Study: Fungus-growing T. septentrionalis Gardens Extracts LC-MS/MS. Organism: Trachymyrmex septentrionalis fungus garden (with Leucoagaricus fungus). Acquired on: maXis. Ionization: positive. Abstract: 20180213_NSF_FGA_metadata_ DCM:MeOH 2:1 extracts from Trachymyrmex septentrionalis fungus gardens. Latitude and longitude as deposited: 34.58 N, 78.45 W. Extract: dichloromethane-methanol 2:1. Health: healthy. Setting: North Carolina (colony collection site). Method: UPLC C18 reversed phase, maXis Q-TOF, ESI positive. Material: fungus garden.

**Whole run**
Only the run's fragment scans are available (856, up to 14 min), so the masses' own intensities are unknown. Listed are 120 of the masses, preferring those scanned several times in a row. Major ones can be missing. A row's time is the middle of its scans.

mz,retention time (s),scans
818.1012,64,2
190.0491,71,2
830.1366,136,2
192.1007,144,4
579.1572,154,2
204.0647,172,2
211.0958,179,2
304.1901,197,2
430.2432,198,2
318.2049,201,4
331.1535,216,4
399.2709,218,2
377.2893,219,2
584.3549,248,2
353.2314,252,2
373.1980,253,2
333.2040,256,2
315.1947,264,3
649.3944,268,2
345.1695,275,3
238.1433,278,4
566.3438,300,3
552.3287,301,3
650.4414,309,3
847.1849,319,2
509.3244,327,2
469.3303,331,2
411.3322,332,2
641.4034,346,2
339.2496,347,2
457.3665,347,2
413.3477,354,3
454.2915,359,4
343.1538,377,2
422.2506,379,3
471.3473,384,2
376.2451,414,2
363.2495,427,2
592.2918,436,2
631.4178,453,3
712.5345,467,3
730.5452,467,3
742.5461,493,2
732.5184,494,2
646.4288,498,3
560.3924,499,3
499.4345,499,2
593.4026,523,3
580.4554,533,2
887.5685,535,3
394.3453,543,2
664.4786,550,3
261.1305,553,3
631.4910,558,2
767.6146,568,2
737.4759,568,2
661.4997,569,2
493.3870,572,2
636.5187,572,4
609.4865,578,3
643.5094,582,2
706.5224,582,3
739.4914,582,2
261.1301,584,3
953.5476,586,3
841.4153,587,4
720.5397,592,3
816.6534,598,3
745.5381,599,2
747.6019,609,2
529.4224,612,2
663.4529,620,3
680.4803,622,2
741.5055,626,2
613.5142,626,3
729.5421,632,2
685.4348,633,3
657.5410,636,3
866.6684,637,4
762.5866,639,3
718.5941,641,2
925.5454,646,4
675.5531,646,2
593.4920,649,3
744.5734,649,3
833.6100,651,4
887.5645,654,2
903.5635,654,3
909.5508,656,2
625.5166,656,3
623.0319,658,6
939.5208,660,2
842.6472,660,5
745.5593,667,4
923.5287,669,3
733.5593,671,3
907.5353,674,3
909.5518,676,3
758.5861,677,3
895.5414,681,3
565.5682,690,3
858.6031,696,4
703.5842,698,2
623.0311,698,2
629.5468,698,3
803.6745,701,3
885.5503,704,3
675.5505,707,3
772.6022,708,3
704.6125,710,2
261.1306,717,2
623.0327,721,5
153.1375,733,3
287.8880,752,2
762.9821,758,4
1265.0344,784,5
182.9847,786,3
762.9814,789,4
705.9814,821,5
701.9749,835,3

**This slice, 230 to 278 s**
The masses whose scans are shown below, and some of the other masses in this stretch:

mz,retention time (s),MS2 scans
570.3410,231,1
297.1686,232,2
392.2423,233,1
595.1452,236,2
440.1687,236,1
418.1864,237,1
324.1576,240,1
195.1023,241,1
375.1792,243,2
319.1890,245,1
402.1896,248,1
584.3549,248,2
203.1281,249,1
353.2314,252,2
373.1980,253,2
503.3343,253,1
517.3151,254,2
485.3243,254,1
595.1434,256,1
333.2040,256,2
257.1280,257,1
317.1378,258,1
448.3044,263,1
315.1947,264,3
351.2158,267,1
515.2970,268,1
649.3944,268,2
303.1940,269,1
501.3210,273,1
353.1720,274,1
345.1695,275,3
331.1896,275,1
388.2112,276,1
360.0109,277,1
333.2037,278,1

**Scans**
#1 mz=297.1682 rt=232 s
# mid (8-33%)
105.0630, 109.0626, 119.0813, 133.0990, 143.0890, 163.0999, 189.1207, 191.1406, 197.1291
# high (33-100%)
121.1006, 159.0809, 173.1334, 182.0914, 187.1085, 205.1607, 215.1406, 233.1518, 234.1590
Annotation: Tentative composition C16H25O5+. Some main peaks are unassigned, so the spectrum may be mixed.

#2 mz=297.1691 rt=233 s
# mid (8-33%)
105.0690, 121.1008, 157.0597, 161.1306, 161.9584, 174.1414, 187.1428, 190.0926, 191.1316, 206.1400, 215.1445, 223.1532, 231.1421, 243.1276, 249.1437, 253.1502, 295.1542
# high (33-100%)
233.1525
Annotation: C16H25O5+; most likely C16H24O5 as [M+H]+. No structure assigned. Some main peaks are unassigned, so the spectrum may be mixed.

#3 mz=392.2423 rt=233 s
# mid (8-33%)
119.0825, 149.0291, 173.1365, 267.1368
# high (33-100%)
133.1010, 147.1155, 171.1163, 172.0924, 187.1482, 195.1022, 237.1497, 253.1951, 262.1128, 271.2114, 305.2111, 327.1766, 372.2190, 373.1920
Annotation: Tentative composition C22H34NO5+.

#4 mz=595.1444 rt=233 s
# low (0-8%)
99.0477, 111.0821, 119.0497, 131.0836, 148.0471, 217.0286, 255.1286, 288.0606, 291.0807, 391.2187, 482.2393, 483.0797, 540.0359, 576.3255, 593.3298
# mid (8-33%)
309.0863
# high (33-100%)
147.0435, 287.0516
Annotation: Composition C30H27O13+; not identified further.
Peak formulas, by exact mass:
  119.0497 C8H7O+
  147.0435 C9H7O2+

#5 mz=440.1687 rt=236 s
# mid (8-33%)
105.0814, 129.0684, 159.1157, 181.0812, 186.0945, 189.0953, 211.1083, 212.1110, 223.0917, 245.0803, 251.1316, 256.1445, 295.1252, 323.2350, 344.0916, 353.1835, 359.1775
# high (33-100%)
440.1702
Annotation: Composition C22H27NNaO7+; not identified further. This ion alone may not settle the call.

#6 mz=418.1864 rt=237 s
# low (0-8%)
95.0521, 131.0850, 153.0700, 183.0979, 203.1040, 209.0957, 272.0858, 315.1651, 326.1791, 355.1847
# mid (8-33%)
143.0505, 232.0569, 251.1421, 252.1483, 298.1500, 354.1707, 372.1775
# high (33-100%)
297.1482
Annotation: C22H28NO7+; most likely C22H27NO7 as [M+H]+. No structure assigned.
Peak formulas, by exact mass:
  131.0850 C10H11+
  143.0505 C10H7O+
  153.0700 C12H9+
  209.0957 C15H13O+
  251.1421 C18H19O+
  297.1482 C19H21O3+
  354.1707 C21H24NO4+ (loss of CH2O2 + H2O)

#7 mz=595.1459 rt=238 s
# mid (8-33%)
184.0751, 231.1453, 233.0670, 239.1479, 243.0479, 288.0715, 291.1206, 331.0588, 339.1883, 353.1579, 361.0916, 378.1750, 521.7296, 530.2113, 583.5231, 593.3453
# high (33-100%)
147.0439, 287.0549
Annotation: Composition C30H27O13+; not identified further. Likely class: Flavonoids.
Peak formulas, by exact mass:
  147.0439 C9H7O2+
  233.0670 C9H13O7+
  287.0549 C15H11O6+
  291.1206 C16H19O5+
  331.0588 C20H11O5+
  361.0916 C18H17O8+

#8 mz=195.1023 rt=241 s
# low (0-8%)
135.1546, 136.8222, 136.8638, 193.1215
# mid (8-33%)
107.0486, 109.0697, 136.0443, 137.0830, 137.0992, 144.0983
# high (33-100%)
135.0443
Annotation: Formula candidates: C11H15O3+, score 0.20.

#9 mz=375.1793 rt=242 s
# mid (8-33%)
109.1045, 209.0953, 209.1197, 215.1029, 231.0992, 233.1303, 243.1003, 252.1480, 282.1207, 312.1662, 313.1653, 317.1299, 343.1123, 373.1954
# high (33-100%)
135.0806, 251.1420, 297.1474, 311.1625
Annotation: Tentative composition C21H27O6+.
Peak formulas, by exact mass:
  135.0806 C9H11O+
  209.0953 C15H13O+
  243.1003 C15H15O3+
  251.1420 C18H19O+
  297.1474 C19H21O3+ (loss of C2H6O3)
  311.1625 C20H23O3+ (loss of CH2O2 + H2O)

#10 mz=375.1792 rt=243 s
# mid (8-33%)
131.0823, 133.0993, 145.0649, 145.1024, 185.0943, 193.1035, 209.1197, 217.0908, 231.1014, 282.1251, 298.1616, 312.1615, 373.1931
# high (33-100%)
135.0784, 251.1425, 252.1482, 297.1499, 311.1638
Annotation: Composition C21H27O6+; not identified further.

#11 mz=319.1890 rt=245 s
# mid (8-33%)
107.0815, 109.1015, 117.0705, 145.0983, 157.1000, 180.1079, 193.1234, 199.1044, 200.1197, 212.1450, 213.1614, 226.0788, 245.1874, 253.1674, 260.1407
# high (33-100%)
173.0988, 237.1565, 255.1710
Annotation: Tentative composition C19H27O4+. The call may need more than this one scan. Some main peaks are unassigned, so the spectrum may be mixed.

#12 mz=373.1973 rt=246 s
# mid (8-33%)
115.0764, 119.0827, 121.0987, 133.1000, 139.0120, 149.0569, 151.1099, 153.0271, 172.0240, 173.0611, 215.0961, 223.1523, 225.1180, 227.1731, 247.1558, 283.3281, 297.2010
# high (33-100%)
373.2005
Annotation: Tentative composition C20H30NaO5+.

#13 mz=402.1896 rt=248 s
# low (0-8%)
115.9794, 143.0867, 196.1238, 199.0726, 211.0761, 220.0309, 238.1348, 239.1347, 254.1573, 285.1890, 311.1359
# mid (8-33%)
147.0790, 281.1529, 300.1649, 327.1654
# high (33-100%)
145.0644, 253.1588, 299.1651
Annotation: C22H28NO6+; most likely C22H27NO6 as [M+H]+. No structure assigned.
Peak formulas, by exact mass:
  143.0867 C11H11+
  145.0644 C10H9O+
  211.0761 C14H11O2+
  253.1588 C18H21O+
  281.1529 C19H21O2+
  299.1651 C19H23O3+
  327.1654 C16H25NO6+•

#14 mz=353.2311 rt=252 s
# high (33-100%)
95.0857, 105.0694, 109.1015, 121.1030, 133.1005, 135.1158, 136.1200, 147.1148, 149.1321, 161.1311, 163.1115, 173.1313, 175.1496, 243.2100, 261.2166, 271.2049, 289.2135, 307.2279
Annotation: C20H33O5+; most likely C20H32O5 as [M+H]+. No structure assigned.
Peak formulas, by exact mass:
  95.0857 C7H11+
  105.0694 C8H9+
  109.1015 C8H13+
  133.1005 C10H13+
  135.1158 C10H15+
  149.1321 C11H17+
  163.1115 C11H15O+
  173.1313 C13H17+
  175.1496 C13H19+
  243.2100 C18H27+
  271.2049 C19H27O+
  307.2279 C19H31O3+ (loss of CH2O2)

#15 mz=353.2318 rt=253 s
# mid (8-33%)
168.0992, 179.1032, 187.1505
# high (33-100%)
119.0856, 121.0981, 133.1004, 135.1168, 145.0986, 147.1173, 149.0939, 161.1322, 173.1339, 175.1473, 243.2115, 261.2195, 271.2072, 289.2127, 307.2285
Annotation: C20H33O5+; most likely C20H32O5 as [M+H]+. No structure assigned.
Peak formulas, by exact mass:
  119.0856 C9H11+
  133.1004 C10H13+
  135.1168 C10H15+
  147.1173 C11H15+
  161.1322 C12H17+
  173.1339 C13H17+
  175.1473 C13H19+
  243.2115 C18H27+
  261.2195 C18H29O+ (loss of C2H4O4)
  271.2072 C19H27O+
  307.2285 C19H31O3+ (loss of CH2O2)

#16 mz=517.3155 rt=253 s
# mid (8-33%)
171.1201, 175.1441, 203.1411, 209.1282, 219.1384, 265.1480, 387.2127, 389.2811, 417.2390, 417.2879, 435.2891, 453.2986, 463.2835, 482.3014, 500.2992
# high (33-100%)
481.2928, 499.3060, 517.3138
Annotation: Composition C30H45O7+; not identified further.
Peak formulas, by exact mass:
  219.1384 C14H19O2+
  417.2879 C22H41O7+
  435.2891 C29H39O3+
  453.2986 C29H41O4+ (loss of CH2O2 + H2O)
  463.2835 C30H39O4+ (loss of 3 H2O)
  481.2928 C30H41O5+ (loss of 2 H2O)
  482.3014 C30H42O5+•
  499.3060 C30H43O6+ (loss of H2O)
  517.3138 C30H45O7+ (precursor)
Possible structures for C30H44O7 [M+H]+ (probability):
  Ganoderenic acid c, CC(=CC(=O)CC(C)C(=O)O)C1CC(O)C2(C)C3=C(C(=O)CC12C)C1(C)CCC(O)C(C)(C)C1CC3O (10%)
  Ganoderic acid B, CC(CC(=O)CC(C)C1CC(=O)C2(C)C3=C(C(=O)CC12C)C1(C)CCC(O)C(C)(C)C1CC3O)C(=O)O (6%)
  Ganoderic acid delta, CC(=CC(O)CC(C)C1CC(O)C2(C)C3=C(C(=O)CC12C)C1(C)CCC(=O)C(C)(C)C1CC3O)C(=O)O (5%)
  something else (79%)

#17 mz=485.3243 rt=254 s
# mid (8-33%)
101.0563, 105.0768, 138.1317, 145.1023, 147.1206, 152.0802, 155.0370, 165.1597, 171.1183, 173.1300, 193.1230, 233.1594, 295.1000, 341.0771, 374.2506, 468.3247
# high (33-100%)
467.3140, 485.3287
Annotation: Precursor loses H2O to 467.3140. Fragments with one fitting formula: 145.1023 C11H13+.

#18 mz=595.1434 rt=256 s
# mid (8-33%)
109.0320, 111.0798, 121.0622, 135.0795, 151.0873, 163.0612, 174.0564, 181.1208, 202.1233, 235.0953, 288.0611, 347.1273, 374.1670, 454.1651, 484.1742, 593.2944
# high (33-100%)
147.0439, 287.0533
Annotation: Composition C30H27O13+; not identified further.
Peak formulas, by exact mass:
  111.0798 C7H11O+
  135.0795 C9H11O+
  147.0439 C9H7O2+
  163.0612 C6H11O5+
  235.0953 C13H15O4+
  287.0533 C15H11O6+
  288.0611 C15H12O6+•
  347.1273 C22H19O4+

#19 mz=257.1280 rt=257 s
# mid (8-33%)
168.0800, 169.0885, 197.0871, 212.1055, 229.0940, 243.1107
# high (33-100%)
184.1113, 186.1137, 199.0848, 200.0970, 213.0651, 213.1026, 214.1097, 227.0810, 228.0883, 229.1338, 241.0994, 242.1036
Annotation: Tentative composition C15H17N2O2+.
Peak formulas, by exact mass:
  168.0800 C12H10N+ (loss of C3H7NO2)
  169.0885 C12H11N+•
  184.1113 C13H14N+ (loss of C2H3NO2)
  212.1055 C14H14NO+ (loss of CH3NO)
  213.0651 C12H9N2O2+ (loss of C3H8)
  213.1026 C13H13N2O+ (loss of C2H4O)
  214.1097 C13H14N2O+•
  227.0810 C13H11N2O2+ (loss of C2H6)
  228.0883 C13H12N2O2+•
  229.1338 C14H17N2O+ (loss of CO)
  242.1036 C14H14N2O2+•

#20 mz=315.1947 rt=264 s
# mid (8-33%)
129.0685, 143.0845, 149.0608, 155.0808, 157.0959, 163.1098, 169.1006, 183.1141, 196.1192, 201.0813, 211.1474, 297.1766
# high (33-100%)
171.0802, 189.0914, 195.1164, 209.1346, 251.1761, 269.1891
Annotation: C20H27O3+; most likely C20H26O3 as [M+H]+. No structure assigned.
Peak formulas, by exact mass:
  143.0845 C11H11+
  149.0608 C9H9O2+
  169.1006 C13H13+
  171.0802 C12H11O+
  189.0914 C12H13O2+
  195.1164 C15H15+
  211.1474 C16H19+
  269.1891 C19H25O+ (loss of CH2O2)

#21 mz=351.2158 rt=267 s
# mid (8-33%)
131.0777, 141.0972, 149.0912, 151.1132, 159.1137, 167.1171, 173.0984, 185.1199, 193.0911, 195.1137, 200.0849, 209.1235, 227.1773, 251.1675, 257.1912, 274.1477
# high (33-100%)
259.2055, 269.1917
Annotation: C20H31O5+; most likely C20H30O5 as [M+H]+. No structure assigned. Some main peaks are unassigned, so the spectrum may be mixed.

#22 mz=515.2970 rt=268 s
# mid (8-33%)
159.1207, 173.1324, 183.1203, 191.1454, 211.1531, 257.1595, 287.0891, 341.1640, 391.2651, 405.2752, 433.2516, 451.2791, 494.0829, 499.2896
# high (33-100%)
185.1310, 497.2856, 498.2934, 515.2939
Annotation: Precursor loses H2O to 497.2856, CH2O2 + H2O to 451.2791. Fragments with one fitting formula: 173.1324 C13H17+.

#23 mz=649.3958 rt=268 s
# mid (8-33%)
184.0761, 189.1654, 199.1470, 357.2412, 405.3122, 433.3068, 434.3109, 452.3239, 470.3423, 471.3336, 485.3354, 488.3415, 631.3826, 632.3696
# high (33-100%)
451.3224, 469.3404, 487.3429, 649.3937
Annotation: Tentative composition C36H57O10+.
Peak formulas, by exact mass:
  189.1654 C14H21+
  199.1470 C15H19+
  357.2412 C23H33O3+
  451.3224 C30H43O3+
  469.3404 C23H49O9+
  471.3336 C26H47O7+
  485.3354 C23H49O10+
  487.3429 C30H47O5+
  631.3826 C36H55O9+ (loss of H2O)
  649.3937 C36H57O10+ (precursor)

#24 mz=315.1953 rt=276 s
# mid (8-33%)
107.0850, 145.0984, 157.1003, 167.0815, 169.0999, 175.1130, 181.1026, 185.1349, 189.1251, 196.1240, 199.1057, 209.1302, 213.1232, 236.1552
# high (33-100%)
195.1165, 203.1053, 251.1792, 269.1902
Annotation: Composition C20H27O3+; not identified further.
Peak formulas, by exact mass:
  107.0850 C8H11+
  157.1003 C12H13+
  175.1130 C12H15O+
  181.1026 C14H13+
  195.1165 C15H15+
  196.1240 C15H16+•
  203.1053 C13H15O2+
  236.1552 C18H20+•
  251.1792 C19H23+ (loss of CH2O2 + H2O)
  269.1902 C19H25O+ (loss of CH2O2)

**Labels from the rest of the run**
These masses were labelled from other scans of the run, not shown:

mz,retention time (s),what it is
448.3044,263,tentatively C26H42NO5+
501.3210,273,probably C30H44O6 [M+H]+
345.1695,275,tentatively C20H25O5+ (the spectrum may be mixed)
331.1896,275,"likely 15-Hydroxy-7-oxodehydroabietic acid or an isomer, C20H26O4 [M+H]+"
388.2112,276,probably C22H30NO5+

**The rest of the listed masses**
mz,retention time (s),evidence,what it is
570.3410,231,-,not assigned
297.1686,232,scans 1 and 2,probably C16H24O5 [M+H]+ (the spectrum may be mixed)
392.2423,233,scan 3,tentatively C22H34NO5+
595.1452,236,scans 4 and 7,C30H27O13+
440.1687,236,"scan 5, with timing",probably [M+Na]+ of the molecule that gives 418.1864 (C22H27NO7)
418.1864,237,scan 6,probably C22H27NO7 [M+H]+
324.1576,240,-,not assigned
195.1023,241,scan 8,not assigned
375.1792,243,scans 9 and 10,tentatively C21H27O6+
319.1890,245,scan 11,tentatively C19H27O4+ (the spectrum may be mixed)
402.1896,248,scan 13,probably C22H27NO6 [M+H]+
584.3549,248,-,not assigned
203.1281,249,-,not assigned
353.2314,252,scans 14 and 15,probably C20H32O5 [M+H]+
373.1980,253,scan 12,tentatively C20H30NaO5+
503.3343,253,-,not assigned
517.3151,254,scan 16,C30H45O7+
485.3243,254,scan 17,not assigned
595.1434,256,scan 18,C30H27O13+
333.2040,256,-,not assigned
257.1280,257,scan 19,tentatively C15H17N2O2+
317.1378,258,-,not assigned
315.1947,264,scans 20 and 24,probably C20H26O3 [M+H]+
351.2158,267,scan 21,probably C20H30O5 [M+H]+ (the spectrum may be mixed)
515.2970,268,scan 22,not assigned
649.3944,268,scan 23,tentatively C36H57O10+
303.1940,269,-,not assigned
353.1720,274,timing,probably [M+Na]+ of the molecule that gives 331.1896 (likely 15-Hydroxy-7-oxodehydroabietic acid or an isomer)
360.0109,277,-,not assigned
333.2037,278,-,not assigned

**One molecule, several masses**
- At 237 s, 2 masses probably come from one molecule, C22H27NO7: 418.1864 [M+H]+ and 440.1687 [M+Na]+.
- At 275 s, 2 masses probably come from one molecule, likely 15-Hydroxy-7-oxodehydroabietic acid or an isomer (C20H26O4): 331.1896 [M+H]+ and 353.1720 [M+Na]+.